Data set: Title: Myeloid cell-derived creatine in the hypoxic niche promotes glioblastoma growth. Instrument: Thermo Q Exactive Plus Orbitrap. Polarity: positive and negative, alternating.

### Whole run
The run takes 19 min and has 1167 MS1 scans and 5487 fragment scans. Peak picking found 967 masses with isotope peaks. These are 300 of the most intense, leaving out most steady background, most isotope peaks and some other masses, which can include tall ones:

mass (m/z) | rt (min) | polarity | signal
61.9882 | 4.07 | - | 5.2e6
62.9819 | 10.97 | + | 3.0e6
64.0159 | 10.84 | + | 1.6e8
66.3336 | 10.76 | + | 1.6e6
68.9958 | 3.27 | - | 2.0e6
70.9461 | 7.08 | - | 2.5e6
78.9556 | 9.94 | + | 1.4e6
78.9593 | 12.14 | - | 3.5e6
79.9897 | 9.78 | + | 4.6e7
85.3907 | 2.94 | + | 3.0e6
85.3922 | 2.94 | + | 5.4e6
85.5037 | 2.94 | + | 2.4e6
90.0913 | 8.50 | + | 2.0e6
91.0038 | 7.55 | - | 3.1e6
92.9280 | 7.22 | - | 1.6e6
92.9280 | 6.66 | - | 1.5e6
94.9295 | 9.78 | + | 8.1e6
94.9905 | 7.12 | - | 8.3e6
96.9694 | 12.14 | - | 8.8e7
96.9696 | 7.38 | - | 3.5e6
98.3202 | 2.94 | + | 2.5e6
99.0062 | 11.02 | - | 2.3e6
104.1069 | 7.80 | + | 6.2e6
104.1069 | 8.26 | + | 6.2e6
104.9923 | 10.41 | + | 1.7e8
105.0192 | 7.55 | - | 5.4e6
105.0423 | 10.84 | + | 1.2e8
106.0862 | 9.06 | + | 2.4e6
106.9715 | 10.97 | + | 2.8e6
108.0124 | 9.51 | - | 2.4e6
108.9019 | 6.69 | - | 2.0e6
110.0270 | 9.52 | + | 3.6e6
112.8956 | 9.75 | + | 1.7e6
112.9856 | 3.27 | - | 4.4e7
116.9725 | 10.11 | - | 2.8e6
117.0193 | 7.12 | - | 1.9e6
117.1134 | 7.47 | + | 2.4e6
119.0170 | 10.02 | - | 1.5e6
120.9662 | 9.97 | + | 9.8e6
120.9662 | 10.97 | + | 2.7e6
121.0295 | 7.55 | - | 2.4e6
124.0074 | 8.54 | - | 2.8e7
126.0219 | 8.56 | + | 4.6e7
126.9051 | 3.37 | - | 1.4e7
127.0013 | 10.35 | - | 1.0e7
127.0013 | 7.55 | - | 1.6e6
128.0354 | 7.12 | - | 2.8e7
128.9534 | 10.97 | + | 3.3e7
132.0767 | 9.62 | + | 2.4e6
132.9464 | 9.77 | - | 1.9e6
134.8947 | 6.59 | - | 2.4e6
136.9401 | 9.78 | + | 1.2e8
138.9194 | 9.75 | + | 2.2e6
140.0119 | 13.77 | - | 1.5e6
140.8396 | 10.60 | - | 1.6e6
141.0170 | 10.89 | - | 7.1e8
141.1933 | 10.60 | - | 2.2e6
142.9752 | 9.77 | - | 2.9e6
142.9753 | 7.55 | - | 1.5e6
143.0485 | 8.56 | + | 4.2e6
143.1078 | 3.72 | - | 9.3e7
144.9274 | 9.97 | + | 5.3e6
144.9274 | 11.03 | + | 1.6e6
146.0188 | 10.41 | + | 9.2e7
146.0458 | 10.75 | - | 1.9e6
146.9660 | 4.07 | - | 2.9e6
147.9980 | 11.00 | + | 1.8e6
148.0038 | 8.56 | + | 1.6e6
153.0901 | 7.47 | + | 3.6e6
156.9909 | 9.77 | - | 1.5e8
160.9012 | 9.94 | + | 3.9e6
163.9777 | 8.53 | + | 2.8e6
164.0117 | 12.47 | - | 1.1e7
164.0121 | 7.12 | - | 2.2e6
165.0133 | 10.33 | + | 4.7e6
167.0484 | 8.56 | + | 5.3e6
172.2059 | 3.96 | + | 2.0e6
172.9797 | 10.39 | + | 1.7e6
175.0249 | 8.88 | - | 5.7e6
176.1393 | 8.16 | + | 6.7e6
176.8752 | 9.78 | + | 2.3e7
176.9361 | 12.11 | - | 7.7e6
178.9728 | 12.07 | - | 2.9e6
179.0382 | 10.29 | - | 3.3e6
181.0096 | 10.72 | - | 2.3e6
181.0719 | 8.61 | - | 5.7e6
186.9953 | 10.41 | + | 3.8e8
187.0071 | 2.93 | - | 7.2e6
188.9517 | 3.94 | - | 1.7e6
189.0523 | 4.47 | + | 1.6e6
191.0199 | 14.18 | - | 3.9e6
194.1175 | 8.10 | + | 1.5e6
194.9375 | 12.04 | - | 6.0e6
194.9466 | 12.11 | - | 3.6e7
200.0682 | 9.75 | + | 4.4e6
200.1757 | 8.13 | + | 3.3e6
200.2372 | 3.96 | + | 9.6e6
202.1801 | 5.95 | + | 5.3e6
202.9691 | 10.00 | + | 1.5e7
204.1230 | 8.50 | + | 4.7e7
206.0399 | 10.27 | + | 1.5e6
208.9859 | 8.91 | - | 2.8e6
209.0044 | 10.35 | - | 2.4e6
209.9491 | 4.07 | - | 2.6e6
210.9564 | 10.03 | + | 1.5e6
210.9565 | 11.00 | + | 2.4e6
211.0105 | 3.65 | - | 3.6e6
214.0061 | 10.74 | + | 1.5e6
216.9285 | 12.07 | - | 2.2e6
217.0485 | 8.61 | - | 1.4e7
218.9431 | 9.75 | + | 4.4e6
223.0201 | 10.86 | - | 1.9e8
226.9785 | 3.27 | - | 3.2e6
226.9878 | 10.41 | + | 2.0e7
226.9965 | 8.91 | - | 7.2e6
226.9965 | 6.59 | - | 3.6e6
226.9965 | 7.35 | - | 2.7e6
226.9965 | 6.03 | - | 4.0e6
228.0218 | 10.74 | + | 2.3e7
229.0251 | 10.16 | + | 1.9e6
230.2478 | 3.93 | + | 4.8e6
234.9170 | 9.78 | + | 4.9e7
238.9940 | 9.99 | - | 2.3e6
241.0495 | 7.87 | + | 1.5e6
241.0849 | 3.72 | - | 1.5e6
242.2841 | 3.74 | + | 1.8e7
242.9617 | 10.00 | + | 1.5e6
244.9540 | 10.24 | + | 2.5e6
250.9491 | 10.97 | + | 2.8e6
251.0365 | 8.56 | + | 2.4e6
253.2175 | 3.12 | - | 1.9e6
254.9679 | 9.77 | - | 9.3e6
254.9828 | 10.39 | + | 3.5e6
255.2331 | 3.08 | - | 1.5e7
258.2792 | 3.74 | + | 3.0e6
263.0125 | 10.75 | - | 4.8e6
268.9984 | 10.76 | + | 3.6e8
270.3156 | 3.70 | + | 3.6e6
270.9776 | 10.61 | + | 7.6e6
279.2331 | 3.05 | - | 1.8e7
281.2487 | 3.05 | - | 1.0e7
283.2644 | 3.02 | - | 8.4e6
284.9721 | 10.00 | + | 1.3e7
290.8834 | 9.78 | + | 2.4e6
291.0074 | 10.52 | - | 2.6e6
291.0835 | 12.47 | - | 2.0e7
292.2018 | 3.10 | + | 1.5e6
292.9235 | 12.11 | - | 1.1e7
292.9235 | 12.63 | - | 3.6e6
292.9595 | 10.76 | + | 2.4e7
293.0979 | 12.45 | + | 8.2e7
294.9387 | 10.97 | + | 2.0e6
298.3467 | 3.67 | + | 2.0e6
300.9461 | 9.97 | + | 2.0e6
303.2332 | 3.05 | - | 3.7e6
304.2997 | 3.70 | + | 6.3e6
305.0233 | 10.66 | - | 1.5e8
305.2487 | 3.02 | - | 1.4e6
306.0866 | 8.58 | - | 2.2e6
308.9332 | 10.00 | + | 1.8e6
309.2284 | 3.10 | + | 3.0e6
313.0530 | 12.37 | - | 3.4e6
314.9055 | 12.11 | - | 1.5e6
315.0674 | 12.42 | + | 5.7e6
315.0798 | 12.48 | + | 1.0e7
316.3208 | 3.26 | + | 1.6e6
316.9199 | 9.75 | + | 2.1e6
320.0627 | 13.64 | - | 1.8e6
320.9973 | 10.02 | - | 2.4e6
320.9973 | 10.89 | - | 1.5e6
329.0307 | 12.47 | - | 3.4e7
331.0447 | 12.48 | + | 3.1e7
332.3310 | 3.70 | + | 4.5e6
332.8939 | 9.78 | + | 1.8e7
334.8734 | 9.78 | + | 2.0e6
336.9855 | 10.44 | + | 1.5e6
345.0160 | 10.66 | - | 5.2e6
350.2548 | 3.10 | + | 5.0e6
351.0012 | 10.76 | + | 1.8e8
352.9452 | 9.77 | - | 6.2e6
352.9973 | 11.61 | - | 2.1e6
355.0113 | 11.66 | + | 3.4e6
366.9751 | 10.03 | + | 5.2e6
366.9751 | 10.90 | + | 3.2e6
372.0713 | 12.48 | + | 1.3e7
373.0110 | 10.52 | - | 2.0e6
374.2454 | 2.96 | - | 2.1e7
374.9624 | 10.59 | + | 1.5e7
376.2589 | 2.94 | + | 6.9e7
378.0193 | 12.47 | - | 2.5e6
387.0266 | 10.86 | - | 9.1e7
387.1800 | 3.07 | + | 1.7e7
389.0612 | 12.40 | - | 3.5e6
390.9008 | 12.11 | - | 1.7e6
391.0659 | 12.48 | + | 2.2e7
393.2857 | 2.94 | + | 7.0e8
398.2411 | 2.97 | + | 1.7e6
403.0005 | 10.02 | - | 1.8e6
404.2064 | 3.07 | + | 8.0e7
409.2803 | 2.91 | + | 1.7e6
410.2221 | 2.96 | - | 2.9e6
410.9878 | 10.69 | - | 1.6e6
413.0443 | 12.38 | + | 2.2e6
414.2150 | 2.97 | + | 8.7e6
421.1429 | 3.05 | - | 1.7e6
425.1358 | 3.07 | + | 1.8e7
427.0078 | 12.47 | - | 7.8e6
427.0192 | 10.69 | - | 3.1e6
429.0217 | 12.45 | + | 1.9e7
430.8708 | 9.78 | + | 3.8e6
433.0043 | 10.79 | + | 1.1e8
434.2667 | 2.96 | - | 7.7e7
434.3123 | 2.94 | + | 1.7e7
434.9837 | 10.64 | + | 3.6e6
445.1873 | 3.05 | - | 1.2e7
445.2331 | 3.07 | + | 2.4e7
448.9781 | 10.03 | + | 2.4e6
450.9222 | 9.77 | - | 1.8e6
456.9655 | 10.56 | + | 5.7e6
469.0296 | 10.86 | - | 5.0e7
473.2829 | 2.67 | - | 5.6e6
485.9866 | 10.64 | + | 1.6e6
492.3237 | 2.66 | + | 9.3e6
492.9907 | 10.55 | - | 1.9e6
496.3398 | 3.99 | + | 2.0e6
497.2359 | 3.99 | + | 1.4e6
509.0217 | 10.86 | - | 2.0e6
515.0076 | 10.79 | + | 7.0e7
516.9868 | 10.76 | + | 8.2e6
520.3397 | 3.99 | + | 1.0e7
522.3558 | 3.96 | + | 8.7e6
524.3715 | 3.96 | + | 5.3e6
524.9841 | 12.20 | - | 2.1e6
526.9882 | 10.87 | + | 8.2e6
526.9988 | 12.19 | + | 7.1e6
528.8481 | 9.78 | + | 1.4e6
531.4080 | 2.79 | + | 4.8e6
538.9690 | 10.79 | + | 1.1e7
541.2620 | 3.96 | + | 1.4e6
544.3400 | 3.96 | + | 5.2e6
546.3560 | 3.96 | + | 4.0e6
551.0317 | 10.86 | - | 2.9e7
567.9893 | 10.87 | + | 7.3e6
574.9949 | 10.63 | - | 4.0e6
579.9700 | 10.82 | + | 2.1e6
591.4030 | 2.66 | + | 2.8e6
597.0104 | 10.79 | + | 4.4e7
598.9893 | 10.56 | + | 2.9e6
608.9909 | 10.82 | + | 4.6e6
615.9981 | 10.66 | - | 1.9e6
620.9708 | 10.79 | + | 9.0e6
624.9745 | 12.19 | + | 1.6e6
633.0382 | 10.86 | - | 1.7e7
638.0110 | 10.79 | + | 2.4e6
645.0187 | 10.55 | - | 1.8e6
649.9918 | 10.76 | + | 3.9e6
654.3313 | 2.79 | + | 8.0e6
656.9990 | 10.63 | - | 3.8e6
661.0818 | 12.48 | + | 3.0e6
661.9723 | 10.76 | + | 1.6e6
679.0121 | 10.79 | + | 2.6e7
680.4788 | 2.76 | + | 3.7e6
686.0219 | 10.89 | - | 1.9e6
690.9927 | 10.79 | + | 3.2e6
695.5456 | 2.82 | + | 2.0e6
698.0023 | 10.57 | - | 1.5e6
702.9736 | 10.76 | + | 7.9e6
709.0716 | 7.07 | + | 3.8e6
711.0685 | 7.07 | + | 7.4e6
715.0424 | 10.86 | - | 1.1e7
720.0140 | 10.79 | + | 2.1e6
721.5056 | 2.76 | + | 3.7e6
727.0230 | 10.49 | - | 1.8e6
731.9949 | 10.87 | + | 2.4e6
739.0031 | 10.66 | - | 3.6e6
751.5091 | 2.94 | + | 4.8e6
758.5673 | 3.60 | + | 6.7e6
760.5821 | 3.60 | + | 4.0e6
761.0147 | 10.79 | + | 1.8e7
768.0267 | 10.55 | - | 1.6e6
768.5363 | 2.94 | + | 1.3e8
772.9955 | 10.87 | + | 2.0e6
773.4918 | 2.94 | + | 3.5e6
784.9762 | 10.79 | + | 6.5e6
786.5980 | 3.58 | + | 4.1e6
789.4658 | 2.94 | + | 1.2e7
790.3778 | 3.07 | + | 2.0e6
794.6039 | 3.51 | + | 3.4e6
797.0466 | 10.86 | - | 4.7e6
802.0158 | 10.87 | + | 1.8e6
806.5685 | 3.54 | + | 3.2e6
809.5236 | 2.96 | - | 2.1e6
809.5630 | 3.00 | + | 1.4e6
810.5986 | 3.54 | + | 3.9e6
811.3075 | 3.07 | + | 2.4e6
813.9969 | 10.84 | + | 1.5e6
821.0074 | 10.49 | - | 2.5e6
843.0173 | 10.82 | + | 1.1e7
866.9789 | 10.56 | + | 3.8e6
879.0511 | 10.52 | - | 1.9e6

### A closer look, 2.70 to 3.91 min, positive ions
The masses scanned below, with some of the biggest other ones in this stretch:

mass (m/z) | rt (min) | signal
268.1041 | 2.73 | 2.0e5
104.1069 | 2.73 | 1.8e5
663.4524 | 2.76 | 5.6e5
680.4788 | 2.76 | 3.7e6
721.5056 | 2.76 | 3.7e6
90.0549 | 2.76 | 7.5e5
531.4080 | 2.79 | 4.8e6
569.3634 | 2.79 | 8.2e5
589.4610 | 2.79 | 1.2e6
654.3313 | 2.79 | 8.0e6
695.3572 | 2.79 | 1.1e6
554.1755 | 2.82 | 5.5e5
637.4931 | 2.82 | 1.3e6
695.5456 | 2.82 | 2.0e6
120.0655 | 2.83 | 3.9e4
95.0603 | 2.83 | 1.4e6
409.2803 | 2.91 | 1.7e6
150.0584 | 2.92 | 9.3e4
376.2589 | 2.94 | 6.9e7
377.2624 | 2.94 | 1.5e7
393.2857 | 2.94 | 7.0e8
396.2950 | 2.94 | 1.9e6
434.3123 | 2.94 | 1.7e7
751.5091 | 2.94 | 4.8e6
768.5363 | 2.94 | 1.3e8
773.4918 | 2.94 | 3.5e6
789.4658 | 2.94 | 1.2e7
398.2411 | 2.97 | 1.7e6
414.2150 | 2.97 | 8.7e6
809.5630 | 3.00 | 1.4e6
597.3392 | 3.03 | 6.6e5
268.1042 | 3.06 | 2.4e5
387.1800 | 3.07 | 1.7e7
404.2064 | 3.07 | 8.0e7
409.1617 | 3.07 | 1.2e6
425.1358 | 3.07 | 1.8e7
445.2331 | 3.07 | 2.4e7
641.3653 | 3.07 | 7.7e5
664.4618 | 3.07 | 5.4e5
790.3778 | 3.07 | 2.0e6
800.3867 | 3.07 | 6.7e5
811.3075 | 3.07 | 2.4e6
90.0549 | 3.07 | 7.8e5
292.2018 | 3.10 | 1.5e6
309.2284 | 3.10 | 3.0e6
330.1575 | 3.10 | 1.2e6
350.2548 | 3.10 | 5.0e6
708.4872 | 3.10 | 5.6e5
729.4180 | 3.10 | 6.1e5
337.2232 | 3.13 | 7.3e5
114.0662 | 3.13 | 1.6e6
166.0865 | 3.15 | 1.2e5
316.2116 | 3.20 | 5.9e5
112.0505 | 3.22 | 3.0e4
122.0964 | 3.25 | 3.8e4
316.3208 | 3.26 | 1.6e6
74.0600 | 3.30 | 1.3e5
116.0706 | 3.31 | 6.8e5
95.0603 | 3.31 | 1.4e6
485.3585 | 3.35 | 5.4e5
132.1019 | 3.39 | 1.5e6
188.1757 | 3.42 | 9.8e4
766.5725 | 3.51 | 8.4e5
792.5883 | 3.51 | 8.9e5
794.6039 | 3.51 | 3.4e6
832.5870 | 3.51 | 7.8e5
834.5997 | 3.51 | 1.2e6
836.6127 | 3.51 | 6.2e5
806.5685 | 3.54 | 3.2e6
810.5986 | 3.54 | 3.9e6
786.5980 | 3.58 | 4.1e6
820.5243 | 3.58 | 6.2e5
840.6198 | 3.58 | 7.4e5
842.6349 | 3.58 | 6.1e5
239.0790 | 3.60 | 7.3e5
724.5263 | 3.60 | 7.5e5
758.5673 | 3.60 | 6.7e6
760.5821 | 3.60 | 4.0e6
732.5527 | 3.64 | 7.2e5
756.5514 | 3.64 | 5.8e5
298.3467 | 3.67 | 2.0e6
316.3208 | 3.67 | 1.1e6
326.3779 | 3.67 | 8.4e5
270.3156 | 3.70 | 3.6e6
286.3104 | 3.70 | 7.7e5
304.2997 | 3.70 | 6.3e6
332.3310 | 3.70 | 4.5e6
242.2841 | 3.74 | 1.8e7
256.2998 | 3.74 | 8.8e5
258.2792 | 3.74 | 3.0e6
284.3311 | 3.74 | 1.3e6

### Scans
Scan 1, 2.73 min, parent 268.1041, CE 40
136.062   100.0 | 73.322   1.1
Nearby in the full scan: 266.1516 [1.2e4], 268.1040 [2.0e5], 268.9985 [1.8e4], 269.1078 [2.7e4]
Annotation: Ion formula C10H14N5O4+; adduct and structure open. This scan alone may not settle the call.
Ranked candidates for C10H13N5O4 [M+H]+:
- 2-(hydroxymethyl)-5-(2-imino-1H-purin-9-yl)oxolane-3,4-diol, N=c1nc2c(c[nH]1)ncn2C1OC(CO)C(O)C1O 0.12
- Adenosine, Nc1ncnc2c1ncn2C1OC(CO)C(O)C1O 0.08
- 2-(6-aminopurin-9-yl)oxane-3,4,5-triol, Nc1ncnc2c1ncn2C1OCC(O)C(O)C1O 0.04
- Nc1nncc2c1ncn2C1OC(CO)C(O)C1O 0.03
- other 0.73
Assigned peaks:
- 136.062: C5H6N5+

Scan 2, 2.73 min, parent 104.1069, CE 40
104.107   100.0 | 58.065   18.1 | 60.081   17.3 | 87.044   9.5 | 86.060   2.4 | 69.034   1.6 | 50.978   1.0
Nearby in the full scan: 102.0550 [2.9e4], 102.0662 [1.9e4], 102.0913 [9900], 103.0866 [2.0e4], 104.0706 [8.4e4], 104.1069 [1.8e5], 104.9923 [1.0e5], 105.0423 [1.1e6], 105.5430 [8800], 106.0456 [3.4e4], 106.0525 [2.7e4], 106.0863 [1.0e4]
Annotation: [M]+ of C5H14NO; best candidate, uncertain: Choline, C[N+](C)(C)CCO. Class: Organonitrogen compounds.
Ranked candidates for C5H14NO [M]+:
- Choline, C[N+](C)(C)CCO 0.59
- other 0.41
Assigned peaks:
- 58.065: C3H8N+ (C2H6O lost)
- 60.081: C3H10N+ (C2H4O lost)
- 104.107: C5H14NO+ (precursor)

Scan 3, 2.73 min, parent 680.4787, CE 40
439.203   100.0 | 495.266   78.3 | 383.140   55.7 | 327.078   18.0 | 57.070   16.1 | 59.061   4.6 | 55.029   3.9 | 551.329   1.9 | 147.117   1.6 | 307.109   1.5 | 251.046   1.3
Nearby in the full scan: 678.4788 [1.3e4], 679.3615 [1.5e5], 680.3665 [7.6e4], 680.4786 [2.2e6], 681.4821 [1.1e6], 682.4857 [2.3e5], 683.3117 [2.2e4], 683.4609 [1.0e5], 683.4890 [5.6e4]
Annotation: [M+NH4]+ of C42H63O4P, probably Tris(2,4-di-tert-butylphenyl)phosphate, CC(C)(C)c1ccc(OP(=O)(Oc2ccc(C(C)(C)C)cc2C(C)(C)C)Oc2ccc(C(C)(C)C)cc2C(C)(C)C)c(C(C)(C)C)c1. Class: Organic phosphoric acids and derivatives.
Ranked candidates for C42H63O4P [M+NH4]+:
- Tris(2,4-di-tert-butylphenyl)phosphate, CC(C)(C)c1ccc(OP(=O)(Oc2ccc(C(C)(C)C)cc2C(C)(C)C)Oc2ccc(C(C)(C)C)cc2C(C)(C)C)c(C(C)(C)C)c1 0.78
- other 0.22
Assigned peaks:
- 57.070: C4H9+ (*C(C)(C)C)
- 327.078: C18H16O4P+
- 383.140: C22H24O4P+
- 439.203: C26H32O4P+
- 495.266: C30H40O4P+

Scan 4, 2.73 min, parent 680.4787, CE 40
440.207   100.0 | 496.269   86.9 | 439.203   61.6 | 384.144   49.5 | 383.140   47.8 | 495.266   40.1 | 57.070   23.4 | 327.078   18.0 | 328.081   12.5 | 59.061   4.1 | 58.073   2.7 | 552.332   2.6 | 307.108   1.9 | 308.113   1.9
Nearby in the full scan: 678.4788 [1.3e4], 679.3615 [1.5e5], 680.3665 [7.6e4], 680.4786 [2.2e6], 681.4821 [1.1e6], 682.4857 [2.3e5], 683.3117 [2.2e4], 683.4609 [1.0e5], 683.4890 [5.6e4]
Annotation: Ion formula probably C42H67NO4P+.

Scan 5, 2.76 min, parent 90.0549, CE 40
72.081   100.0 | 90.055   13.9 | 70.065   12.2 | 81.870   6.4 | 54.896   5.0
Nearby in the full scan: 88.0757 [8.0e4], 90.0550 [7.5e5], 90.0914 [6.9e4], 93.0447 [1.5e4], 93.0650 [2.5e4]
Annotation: Ion formula C3H8NO2+; adduct and structure open. This scan alone may not settle the call. Much of the strong signal is not assigned to this ion.

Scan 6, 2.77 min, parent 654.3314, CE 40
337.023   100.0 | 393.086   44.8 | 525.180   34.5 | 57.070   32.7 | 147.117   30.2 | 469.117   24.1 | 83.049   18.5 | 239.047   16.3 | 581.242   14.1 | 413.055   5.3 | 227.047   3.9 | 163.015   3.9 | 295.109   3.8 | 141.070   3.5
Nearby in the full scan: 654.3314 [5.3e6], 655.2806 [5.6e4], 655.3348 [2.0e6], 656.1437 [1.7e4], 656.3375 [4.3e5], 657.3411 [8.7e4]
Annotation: Ion formula probably C33H54NO8P2+.
Ranked candidates for C33H50O8P2 [M+NH4]+:
- CC(C)(C)c1ccc(OP2(=O)OCC3(CO2)COP(=O)(Oc2ccc(C(C)(C)C)cc2C(C)(C)C)OC3)c(C(C)(C)C)c1 0.35
- other 0.65
Assigned peaks:
- 57.070: C4H9+
- 83.049: C5H7O+
- 147.117: C11H15+
- 239.047: C11H12O4P+
- 337.023: C11H15O8P2+
- 393.086: C15H23O8P2+
- 413.055: C17H19O8P2+
- 469.117: C21H27O8P2+
- 525.180: C25H35O8P2+
- 581.242: C29H43O8P2+ (C4H11N lost)

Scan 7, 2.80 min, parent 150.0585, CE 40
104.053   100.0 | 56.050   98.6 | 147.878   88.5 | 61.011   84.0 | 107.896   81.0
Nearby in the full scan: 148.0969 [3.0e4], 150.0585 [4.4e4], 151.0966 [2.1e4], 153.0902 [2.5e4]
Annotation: Ion C5H12NO2S+, likely [M+H]+ of C5H11NO2S; structure open. Class: Carboxylic acids and derivatives.
Ranked candidates for C5H11NO2S [M+H]+:
- Methionine, CSCCC(N)C(=O)O 0.48
- other 0.52
Assigned peaks:
- 56.050: C3H6N+ (C2H6O2S lost)
- 61.011: C2H5S+ (C3H7NO2 lost)
- 104.053: C4H10NS+ (CH2O2 lost)

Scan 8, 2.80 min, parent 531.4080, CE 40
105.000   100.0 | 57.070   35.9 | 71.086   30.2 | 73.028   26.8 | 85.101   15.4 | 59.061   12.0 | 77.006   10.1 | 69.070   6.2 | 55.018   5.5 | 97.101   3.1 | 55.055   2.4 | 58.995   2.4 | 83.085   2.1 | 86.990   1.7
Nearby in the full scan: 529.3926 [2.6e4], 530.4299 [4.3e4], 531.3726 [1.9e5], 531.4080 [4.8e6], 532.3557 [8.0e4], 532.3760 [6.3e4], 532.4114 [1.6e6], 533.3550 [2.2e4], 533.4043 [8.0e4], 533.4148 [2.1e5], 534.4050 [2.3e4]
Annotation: [M+H]+ of C30H58O5S; probably CCCCCCCCCCCCOC(=O)CCSCCC(=O)OCCCCCCC(O)CCCCC or a near isomer. Class: Carboxylic acids and derivatives.
Assigned peaks:
- 55.018: C3H3O+
- 57.070: C4H9+
- 69.070: C5H9+
- 71.086: C5H11+
- 73.028: C3H5O2+
- 77.006: C2H5OS+
- 85.101: C6H13+
- 105.000: C3H5O2S+

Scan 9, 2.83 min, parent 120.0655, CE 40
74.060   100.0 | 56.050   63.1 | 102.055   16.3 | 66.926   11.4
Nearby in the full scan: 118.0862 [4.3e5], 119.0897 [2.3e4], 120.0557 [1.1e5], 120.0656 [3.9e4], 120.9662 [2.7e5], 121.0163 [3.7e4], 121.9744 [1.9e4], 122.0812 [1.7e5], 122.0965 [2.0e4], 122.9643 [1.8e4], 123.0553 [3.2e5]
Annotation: Ion C4H10NO3+, likely [M+H]+ of C4H9NO3; structure open. Class: Carboxylic acids and derivatives.
Ranked candidates for C4H9NO3 [M+H]+:
- threonine, CC(O)C(N)C(=O)O 0.16
- other 0.84
Assigned peaks:
- 56.050: C3H6N+ (CH2O2 + H2O lost)
- 74.060: C3H8NO+ (CH2O2 lost)
- 102.055: C4H8NO2+ (H2O lost)

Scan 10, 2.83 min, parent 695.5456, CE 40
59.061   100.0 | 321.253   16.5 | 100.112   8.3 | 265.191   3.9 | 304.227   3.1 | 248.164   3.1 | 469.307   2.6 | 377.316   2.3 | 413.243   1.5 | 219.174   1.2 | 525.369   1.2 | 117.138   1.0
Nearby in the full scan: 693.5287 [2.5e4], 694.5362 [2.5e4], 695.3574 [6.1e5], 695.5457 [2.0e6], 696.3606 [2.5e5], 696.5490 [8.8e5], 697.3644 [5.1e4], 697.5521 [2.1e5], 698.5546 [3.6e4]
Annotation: Low-mass fragments fit 100.112 C6H14N+, 59.061 C2H7N2+. No formula scored well. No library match.

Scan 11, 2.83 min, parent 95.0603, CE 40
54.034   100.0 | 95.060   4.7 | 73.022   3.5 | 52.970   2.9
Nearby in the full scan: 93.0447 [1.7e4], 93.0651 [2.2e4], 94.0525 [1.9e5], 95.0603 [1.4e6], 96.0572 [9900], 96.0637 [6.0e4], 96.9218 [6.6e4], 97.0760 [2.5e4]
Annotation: Ion formula C5H7N2+; adduct and structure open.
Assigned peaks:
- 54.034: C3H4N+ (C2H3N lost)
- 95.060: C5H7N2+ (precursor)

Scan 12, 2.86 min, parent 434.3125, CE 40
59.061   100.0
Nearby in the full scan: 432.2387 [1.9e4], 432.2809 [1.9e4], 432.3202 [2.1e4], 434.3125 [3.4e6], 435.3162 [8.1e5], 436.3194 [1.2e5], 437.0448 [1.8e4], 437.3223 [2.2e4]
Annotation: Ion formula C23H40N5O3+; adduct and structure open. This ion alone may not settle the call.
Assigned peaks:
- 59.061: C2H7N2+

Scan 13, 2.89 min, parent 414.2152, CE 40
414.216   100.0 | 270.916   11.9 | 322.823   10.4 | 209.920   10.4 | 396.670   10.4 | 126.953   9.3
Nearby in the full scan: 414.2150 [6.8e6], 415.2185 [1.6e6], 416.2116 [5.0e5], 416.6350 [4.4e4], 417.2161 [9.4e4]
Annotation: Ion formula probably C21H33KN3O3+. This ion alone may not settle the call.

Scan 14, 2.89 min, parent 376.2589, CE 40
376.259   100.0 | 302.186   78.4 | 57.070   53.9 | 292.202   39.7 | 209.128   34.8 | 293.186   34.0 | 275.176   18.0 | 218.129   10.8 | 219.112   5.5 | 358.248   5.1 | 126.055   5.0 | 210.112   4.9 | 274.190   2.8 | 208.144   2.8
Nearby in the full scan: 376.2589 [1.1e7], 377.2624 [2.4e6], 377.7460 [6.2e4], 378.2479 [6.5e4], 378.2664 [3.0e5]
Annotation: Comes out with scan 13, and the two masses fit one molecule, C21H33N3O3, as [M+K]+ there and [M+H]+ here. That would make the ion C21H34N3O3+.
Assigned peaks:
- 57.070: C4H9+
- 126.055: C6H8NO2+
- 209.128: C11H17N2O2+
- 210.112: C11H16NO3+
- 218.129: C12H16N3O+
- 219.112: C12H15N2O2+
- 275.176: C16H23N2O2+
- 292.202: C16H26N3O2+ (C5H8O lost)
- 293.186: C16H25N2O3+ (C5H9N lost)
- 302.186: C17H24N3O2+ (C4H10O lost)
- 358.248: C21H32N3O2+ (H2O lost)
- 376.259: C21H34N3O3+ (precursor)

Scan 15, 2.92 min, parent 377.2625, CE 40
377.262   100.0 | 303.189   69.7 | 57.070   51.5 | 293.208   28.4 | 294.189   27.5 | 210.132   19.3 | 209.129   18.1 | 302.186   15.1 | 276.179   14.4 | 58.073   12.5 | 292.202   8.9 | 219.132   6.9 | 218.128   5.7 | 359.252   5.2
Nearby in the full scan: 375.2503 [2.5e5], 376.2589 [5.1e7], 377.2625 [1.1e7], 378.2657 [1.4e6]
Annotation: Ion formula C21H34N3O3+; adduct and structure open. What was isolated is the M+1 isotope of that ion.

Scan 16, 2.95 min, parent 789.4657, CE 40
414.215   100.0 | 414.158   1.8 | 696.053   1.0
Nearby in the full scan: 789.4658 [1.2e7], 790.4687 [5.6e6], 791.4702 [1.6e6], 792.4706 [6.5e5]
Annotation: Comes out with scan 13, and together they fit one molecule, C21H33N3O3, as [M+K]+ there and [2M+K]+ here. That would make the ion C42H66KN6O6+.
Assigned peaks:
- 414.215: C21H33KN3O3+

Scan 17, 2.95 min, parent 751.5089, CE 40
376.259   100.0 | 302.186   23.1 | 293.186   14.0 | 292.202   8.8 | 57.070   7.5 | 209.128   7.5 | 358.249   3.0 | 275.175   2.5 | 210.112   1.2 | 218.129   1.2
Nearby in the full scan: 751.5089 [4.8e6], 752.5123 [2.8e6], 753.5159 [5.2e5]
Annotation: Elutes with scan 13, and the two masses fit one molecule, C21H33N3O3, as [M+K]+ there and [2M+H]+ here. That would make the ion C42H67N6O6+.
Assigned peaks:
- 57.070: C4H9+
- 209.128: C11H17N2O2+
- 292.202: C16H26N3O2+
- 293.186: C16H25N2O3+
- 302.186: C17H24N3O2+
- 376.259: C21H34N3O3+

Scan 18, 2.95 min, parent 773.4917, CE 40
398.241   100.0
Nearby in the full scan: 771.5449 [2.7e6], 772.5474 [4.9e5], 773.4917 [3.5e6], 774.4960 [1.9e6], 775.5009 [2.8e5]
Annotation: Appears at about the same time as scan 13, and together they fit one molecule, C21H33N3O3, as [M+K]+ there and [2M+Na]+ here. The ion is then C42H66N6NaO6+.
Assigned peaks:
- 398.241: C21H33N3NaO3+

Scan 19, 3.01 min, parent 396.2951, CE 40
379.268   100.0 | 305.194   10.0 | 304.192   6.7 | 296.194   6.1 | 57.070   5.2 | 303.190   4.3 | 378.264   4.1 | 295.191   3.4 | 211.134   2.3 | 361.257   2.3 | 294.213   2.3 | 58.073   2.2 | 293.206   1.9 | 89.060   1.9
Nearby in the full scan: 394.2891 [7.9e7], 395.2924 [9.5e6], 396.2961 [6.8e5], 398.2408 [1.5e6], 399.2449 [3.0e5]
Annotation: Neutral losses: NH3 to 379.268. Tentative formulas, best first: C19H42NO7+ 0.59. Top candidate: [M+NH4]+ of C19H38O7. If C19H42NO7+: assigned ions: 379.268 C19H39O7+, 57.070 C4H9+. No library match.

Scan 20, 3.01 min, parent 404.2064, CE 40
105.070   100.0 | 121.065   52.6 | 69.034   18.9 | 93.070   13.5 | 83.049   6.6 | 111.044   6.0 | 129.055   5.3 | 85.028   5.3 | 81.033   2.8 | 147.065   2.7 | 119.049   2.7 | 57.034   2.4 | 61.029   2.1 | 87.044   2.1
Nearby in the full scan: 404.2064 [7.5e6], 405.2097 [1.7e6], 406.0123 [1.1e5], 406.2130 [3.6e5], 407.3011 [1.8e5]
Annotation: Ion formula C22H30NO6+; adduct and structure open.
Assigned peaks:
- 69.034: C4H5O+
- 83.049: C5H7O+
- 85.028: C4H5O2+
- 93.070: C7H9+
- 105.070: C8H9+
- 111.044: C6H7O2+
- 121.065: C8H9O+
- 129.055: C6H9O3+

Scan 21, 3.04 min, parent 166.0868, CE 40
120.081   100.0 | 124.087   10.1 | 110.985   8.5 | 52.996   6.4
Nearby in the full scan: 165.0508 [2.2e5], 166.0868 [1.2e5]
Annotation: [M+H]+ of C9H11NO2, probably Phenylalanine, NC(Cc1ccccc1)C(=O)O. This scan alone may not settle the call.
Ranked candidates for C9H11NO2 [M+H]+:
- Phenylalanine, NC(Cc1ccccc1)C(=O)O 0.79
- other 0.21
Assigned peaks:
- 120.081: C8H10N+ phenylalanine immonium

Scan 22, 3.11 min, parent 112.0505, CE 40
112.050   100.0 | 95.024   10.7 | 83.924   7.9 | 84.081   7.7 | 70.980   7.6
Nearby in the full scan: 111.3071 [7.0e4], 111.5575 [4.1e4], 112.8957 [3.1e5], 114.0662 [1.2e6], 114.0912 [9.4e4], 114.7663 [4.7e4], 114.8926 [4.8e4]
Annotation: Ion C4H6N3O+, likely [M+H]+ of C4H5N3O; structure open.

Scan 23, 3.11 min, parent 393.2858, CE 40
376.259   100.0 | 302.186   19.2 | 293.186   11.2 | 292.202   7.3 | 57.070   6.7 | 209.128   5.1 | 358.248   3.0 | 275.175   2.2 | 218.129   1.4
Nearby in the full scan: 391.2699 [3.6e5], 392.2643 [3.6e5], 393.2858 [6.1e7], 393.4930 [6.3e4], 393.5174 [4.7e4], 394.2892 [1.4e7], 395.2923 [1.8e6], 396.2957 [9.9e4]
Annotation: This mass peaks at the same time as that of scan 13, and the two masses fit one molecule, C21H33N3O3, as [M+K]+ there and [M+NH4]+ here. [M+NH4]+ of C21H33N3O3; best candidate, uncertain: CC(C)(C)C(=O)Nc1cc(NC(=O)C(C)(C)C)cc(NC(=O)C(C)(C)C)c1. Class: Benzene and substituted derivatives.
Ranked candidates for C21H33N3O3 [M+NH4]+:
- CC(C)(C)C(=O)Nc1cc(NC(=O)C(C)(C)C)cc(NC(=O)C(C)(C)C)c1 0.65
- N-[3,5-bis(2-methylbutanoylamino)phenyl]-2-methylbutanamide, CCC(C)C(=O)Nc1cc(NC(=O)C(C)CC)cc(NC(=O)C(C)CC)c1 0.05
- other 0.30
Assigned peaks:
- 57.070: C4H9+
- 209.128: C11H17N2O2+
- 292.202: C16H26N3O2+
- 293.186: C16H25N2O3+
- 376.259: C21H34N3O3+ (NH3 lost)

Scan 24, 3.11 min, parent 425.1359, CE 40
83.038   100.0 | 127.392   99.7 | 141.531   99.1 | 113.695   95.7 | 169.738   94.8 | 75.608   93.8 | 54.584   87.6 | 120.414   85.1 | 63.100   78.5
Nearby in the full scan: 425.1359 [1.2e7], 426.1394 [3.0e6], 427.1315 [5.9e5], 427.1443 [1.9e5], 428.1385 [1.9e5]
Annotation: Appears at about the same time as scan 20, and together they fit one molecule, C22H26O6, as [M+NH4]+ there and [M+K]+ here. The ion is then C22H26KO6+.

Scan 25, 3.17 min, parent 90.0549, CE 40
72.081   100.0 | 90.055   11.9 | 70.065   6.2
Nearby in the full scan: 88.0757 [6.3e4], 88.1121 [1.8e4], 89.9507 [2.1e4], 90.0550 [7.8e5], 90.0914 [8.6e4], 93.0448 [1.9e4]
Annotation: Ion formula C3H8NO2+; adduct and structure open. Much of the strong signal is not assigned to this ion.

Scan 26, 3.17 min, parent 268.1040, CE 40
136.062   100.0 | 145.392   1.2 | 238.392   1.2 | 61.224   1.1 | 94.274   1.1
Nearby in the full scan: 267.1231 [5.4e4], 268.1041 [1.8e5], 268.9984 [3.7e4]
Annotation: [M+H]+ of C10H13N5O4; a weak lead is Adenosine, Nc1ncnc2c1ncn2C1OC(CO)C(O)C1O or something close to it. This scan alone may not settle the call.
Ranked candidates for C10H13N5O4 [M+H]+:
- Adenosine, Nc1ncnc2c1ncn2C1OC(CO)C(O)C1O 0.34
- 2-(hydroxymethyl)-5-(2-imino-1H-purin-9-yl)oxolane-3,4-diol, N=c1nc2c(c[nH]1)ncn2C1OC(CO)C(O)C1O 0.05
- other 0.61
Assigned peaks:
- 136.062: C5H6N5+

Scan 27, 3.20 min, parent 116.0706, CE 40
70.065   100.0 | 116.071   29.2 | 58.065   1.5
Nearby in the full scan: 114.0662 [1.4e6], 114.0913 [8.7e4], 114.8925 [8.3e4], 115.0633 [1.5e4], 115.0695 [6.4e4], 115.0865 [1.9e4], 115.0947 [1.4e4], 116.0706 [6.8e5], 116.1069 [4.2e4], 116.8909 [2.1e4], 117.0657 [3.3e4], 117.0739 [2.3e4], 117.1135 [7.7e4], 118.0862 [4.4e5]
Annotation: [M+H]+ of C5H9NO2; best candidate, uncertain: Proline, O=C(O)C1CCCN1. Class: Carboxylic acids and derivatives.
Ranked candidates for C5H9NO2 [M+H]+:
- Proline, O=C(O)C1CCCN1 0.61
- other 0.39
Assigned peaks:
- 70.065: C4H8N+ (CH2O2 lost)
- 116.071: C5H10NO2+ (precursor)

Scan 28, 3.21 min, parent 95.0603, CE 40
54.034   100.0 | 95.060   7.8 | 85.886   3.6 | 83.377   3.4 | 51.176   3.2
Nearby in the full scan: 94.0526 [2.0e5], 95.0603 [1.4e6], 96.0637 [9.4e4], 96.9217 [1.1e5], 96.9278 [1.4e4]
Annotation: Ion formula C5H7N2+; adduct and structure open. This scan alone may not settle the call.
Assigned peaks:
- 54.034: C3H4N+ (C2H3N lost)
- 95.060: C5H7N2+ (precursor)

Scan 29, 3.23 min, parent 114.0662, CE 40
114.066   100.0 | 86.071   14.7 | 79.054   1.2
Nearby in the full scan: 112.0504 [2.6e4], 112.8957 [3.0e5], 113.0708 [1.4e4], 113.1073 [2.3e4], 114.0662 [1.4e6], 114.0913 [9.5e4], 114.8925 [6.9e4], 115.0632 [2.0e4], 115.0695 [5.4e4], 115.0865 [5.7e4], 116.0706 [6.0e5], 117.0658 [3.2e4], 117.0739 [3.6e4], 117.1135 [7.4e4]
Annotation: Ion C4H8N3O+, likely [M+H]+ of C4H7N3O; structure open. This scan alone may not settle the call.
Ranked candidates for C4H7N3O [M+H]+:
- Creatinine, CN1CC(=O)NC1=N 0.26
- other 0.74
Assigned peaks:
- 86.071: C3H8N3+ (CO lost)
- 114.066: C4H8N3O+ (precursor)

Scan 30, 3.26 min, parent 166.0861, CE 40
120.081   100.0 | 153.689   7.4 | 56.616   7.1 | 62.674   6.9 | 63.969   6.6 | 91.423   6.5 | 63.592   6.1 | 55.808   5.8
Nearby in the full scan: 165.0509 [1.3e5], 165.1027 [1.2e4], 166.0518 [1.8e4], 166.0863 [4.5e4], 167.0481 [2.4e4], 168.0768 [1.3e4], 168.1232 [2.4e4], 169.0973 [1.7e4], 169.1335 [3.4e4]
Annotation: Ion formula C9H12NO2+; adduct and structure open. This scan alone may not settle the call.
Ranked candidates for C9H11NO2 [M+H]+:
- Phenylalanine, NC(Cc1ccccc1)C(=O)O 0.10
- other 0.90
Assigned peaks:
- 120.081: C8H10N+ (CH2O2 lost)

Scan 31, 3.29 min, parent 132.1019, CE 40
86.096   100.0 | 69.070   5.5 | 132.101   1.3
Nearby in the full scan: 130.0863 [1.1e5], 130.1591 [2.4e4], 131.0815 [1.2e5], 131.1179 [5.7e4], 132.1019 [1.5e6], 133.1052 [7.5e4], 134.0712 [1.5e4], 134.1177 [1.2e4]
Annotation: [M+H]+ of C6H13NO2; a weak lead is Isoleucine, CCC(C)C(N)C(=O)O or something close to it. Class: Carboxylic acids and derivatives.
Assigned peaks:
- 69.070: C5H9+ (CH5NO2 lost)
- 86.096: C5H12N+ (CH2O2 lost)
- 132.101: C6H14NO2+ (precursor)

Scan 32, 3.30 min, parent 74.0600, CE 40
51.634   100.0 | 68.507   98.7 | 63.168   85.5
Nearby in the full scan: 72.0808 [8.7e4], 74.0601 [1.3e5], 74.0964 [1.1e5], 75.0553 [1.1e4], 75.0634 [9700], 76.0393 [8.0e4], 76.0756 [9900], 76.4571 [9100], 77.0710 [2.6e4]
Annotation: Ion formula C3H8NO+; adduct and structure open. This scan alone may not settle the call. Much of the strong signal is not assigned to this ion.

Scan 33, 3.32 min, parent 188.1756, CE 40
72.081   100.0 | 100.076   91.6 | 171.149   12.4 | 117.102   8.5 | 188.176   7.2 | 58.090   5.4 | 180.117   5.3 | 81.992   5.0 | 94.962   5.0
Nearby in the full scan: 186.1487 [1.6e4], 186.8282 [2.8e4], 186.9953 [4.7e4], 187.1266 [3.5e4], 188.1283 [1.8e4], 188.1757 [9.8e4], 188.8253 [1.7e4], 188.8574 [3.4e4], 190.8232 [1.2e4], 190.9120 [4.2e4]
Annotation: [M+H]+ of C9H21N3O; probably N8-Acetylspermidine, CC(=O)NCCCCNCCCN or a near isomer. Class: Carboximidic acids and derivatives.
Assigned peaks:
- 72.081: C4H10N+
- 100.076: C5H10NO+ (C4H12N2 lost)
- 117.102: C5H13N2O+ (C4H9N lost)
- 171.149: C9H19N2O+ (NH3 lost)
- 188.176: C9H22N3O+ (precursor)

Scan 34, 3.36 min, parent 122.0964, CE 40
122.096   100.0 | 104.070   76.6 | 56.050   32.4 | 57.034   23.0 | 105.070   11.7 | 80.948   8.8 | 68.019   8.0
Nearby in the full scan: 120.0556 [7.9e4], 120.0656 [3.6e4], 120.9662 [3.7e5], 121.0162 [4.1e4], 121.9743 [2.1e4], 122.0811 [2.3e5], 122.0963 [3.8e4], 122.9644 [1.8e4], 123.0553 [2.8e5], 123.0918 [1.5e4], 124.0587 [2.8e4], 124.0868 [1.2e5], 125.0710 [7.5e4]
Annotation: Ion formula C8H12N+; adduct and structure open. The spectrum may be mixed.

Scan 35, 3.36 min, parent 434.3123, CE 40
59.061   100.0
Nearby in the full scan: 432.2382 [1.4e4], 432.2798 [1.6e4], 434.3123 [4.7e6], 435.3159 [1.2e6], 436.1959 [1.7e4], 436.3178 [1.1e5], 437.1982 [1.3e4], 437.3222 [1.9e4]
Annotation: Ion formula probably C23H40N5O3+. This ion alone may not settle the call.
Assigned peaks:
- 59.061: C2H7N2+

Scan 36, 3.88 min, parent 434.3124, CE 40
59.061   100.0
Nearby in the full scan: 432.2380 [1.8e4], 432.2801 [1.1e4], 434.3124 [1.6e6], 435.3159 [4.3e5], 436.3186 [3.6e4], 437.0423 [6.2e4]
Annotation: Ion formula C23H40N5O3+; adduct and structure open. This ion alone may not settle the call.
Assigned peaks:
- 59.061: C2H7N2+

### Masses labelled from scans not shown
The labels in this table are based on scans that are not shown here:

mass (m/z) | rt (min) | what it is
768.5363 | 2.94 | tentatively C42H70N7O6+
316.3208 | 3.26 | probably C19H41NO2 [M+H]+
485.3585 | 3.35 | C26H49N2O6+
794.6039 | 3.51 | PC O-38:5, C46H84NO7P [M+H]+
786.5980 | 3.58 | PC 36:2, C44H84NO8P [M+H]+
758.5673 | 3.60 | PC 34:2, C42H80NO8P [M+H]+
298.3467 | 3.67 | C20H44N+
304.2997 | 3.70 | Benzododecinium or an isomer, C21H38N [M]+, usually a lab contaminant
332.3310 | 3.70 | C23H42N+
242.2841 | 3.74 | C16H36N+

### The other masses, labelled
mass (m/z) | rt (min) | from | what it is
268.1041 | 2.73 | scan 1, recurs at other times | probably C10H14N5O4+ (perhaps background, or a peak's tail)
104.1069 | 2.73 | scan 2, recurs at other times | tentatively Choline, C5H14NO [M]+ (perhaps background, or a peak's tail)
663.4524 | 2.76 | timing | probably [M+H]+ of the molecule that gives 680.4788 (likely Tris(2,4-di-tert-butylphenyl)phosphate), usually a lab contaminant
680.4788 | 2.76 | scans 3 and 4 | likely Tris(2,4-di-tert-butylphenyl)phosphate, C42H63O4P [M+NH4]+, usually a lab contaminant
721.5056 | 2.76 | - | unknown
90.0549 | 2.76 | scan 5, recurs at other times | probably C3H8NO2+ (the spectrum may be mixed) (perhaps background, or a peak's tail)
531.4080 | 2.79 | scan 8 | likely CCCCCCCCCCCCOC(=O)CCSCCC(=O)OCCCCCCC(O)CCCCC or an isomer, C30H58O5S [M+H]+, usually a lab contaminant
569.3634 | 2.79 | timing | probably [M+K]+ of the molecule that gives 531.4080 (likely CCCCCCCCCCCCOC(=O)CCSCCC(=O)OCCCCCCC(O)CCCCC or an isomer), usually a lab contaminant
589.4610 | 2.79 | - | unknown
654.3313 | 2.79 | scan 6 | tentatively C33H54NO8P2+
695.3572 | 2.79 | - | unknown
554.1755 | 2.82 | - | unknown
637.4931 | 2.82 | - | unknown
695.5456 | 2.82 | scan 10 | unknown
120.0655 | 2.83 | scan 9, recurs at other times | probably C4H9NO3 [M+H]+ (perhaps background, or a peak's tail)
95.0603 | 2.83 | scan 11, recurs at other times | C5H7N2+ (perhaps background, or a peak's tail)
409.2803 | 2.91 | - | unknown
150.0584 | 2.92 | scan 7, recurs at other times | probably C5H11NO2S [M+H]+ (perhaps background, or a peak's tail)
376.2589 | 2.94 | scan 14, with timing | probably [M+H]+ of the molecule that gives 393.2857 (C21H33N3O3), usually a lab contaminant
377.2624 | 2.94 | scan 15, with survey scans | probably an isotope peak of 376.2589
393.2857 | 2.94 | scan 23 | tentatively CC(C)(C)C(=O)Nc1cc(NC(=O)C(C)(C)C)cc(NC(=O)C(C)(C)C)c1, C21H33N3O3 [M+NH4]+, usually a lab contaminant
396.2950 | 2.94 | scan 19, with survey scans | probably an isotope peak of 393.2857
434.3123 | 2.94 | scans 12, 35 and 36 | probably C23H40N5O3+
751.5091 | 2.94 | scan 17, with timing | probably [2M+H]+ of the molecule that gives 393.2857 (C21H33N3O3), usually a lab contaminant
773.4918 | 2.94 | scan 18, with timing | probably [2M+Na]+ of the molecule that gives 393.2857 (C21H33N3O3), usually a lab contaminant
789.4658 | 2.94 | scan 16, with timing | probably [2M+K]+ of the molecule that gives 393.2857 (C21H33N3O3), usually a lab contaminant
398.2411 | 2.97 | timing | probably [M+Na]+ of the molecule that gives 393.2857 (C21H33N3O3), usually a lab contaminant
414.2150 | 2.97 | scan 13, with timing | probably [M+K]+ of the molecule that gives 393.2857 (C21H33N3O3), usually a lab contaminant
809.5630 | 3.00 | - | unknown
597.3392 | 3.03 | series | probably a PEG-type polymer or detergent, in a series 44.026 Da apart in neutral mass
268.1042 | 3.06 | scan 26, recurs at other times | tentatively Adenosine or an isomer, C10H13N5O4 [M+H]+ (perhaps background, or a peak's tail)
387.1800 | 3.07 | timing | probably [M+H]+ of the molecule that gives 404.2064 (C22H26O6)
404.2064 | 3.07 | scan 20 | C22H30NO6+, which with 387.1800, 409.1617, 425.1358, 790.3778 and 811.3075 fits [M+NH4]+ of C22H26O6
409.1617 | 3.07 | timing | probably [M+Na]+ of the molecule that gives 404.2064 (C22H26O6)
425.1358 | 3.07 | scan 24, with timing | probably [M+K]+ of the molecule that gives 404.2064 (C22H26O6)
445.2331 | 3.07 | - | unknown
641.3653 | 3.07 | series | probably a PEG-type polymer or detergent, in a series 44.026 Da apart in neutral mass
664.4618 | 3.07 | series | probably a PEG-type polymer or detergent, in a series 44.026 Da apart in neutral mass
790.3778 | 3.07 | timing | probably [2M+NH4]+ of the molecule that gives 404.2064 (C22H26O6)
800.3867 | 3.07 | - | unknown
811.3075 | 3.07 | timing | probably [2M+K]+ of the molecule that gives 404.2064 (C22H26O6)
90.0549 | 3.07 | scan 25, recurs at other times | probably C3H8NO2+ (the spectrum may be mixed) (perhaps background, or a peak's tail)
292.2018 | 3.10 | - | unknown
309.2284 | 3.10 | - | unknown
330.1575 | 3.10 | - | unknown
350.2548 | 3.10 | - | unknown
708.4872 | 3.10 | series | probably a PEG-type polymer or detergent, in a series 44.026 Da apart in neutral mass
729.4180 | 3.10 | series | probably a PEG-type polymer or detergent, in a series 44.026 Da apart in neutral mass
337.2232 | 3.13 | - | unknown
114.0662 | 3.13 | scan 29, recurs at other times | probably C4H7N3O [M+H]+ (perhaps background, or a peak's tail)
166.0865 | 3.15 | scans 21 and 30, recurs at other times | likely Phenylalanine, C9H11NO2 [M+H]+ (perhaps background, or a peak's tail)
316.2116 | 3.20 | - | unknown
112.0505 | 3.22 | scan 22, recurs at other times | probably C4H5N3O [M+H]+ (perhaps background, or a peak's tail)
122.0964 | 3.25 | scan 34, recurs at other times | probably C8H12N+ (the spectrum may be mixed) (perhaps background, or a peak's tail)
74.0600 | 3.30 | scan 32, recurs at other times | probably C3H8NO+ (the spectrum may be mixed) (perhaps background, or a peak's tail)
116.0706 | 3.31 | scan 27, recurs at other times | tentatively Proline, C5H9NO2 [M+H]+ (perhaps background, or a peak's tail)
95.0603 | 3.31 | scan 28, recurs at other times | probably C5H7N2+ (perhaps background, or a peak's tail)
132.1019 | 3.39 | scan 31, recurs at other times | tentatively Isoleucine or an isomer, C6H13NO2 [M+H]+ (perhaps background, or a peak's tail)
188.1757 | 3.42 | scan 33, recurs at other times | likely N8-Acetylspermidine or an isomer, C9H21N3O [M+H]+ (perhaps background, or a peak's tail)
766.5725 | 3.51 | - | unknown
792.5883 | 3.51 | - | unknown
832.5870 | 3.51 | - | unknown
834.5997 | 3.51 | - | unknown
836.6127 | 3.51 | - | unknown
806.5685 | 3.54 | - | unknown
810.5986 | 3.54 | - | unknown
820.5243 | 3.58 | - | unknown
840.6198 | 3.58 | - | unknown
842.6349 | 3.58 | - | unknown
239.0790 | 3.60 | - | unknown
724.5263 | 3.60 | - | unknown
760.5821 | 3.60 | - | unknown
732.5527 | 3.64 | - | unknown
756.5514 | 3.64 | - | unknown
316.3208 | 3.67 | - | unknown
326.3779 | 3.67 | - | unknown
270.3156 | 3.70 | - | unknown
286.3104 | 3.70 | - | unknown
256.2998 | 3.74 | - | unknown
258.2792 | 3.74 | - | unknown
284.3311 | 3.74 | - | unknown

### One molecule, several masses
- At 2.76 min, 2 masses probably come from one molecule, likely Tris(2,4-di-tert-butylphenyl)phosphate (C42H63O4P), usually a lab contaminant: 680.4788 [M+NH4]+ and 663.4524 [M+H]+.
- At 2.79 min, 2 masses probably come from one molecule, likely CCCCCCCCCCCCOC(=O)CCSCCC(=O)OCCCCCCC(O)CCCCC or an isomer (C30H58O5S), usually a lab contaminant: 531.4080 [M+H]+ and 569.3634 [M+K]+.
- At 2.94 min, 7 masses probably come from one molecule, tentatively CC(C)(C)C(=O)Nc1cc(NC(=O)C(C)(C)C)cc(NC(=O)C(C)(C)C)c1 (C21H33N3O3), usually a lab contaminant: 393.2857 [M+NH4]+, 376.2589 [M+H]+, 398.2411 [M+Na]+, 414.2150 [M+K]+, 751.5091 [2M+H]+, 773.4918 [2M+Na]+ and 789.4658 [2M+K]+.
- At 3.07 min, 6 masses probably come from one molecule, C22H26O6: 404.2064 [M+NH4]+, 387.1800 [M+H]+, 409.1617 [M+Na]+, 425.1358 [M+K]+, 790.3778 [2M+NH4]+ and 811.3075 [2M+K]+.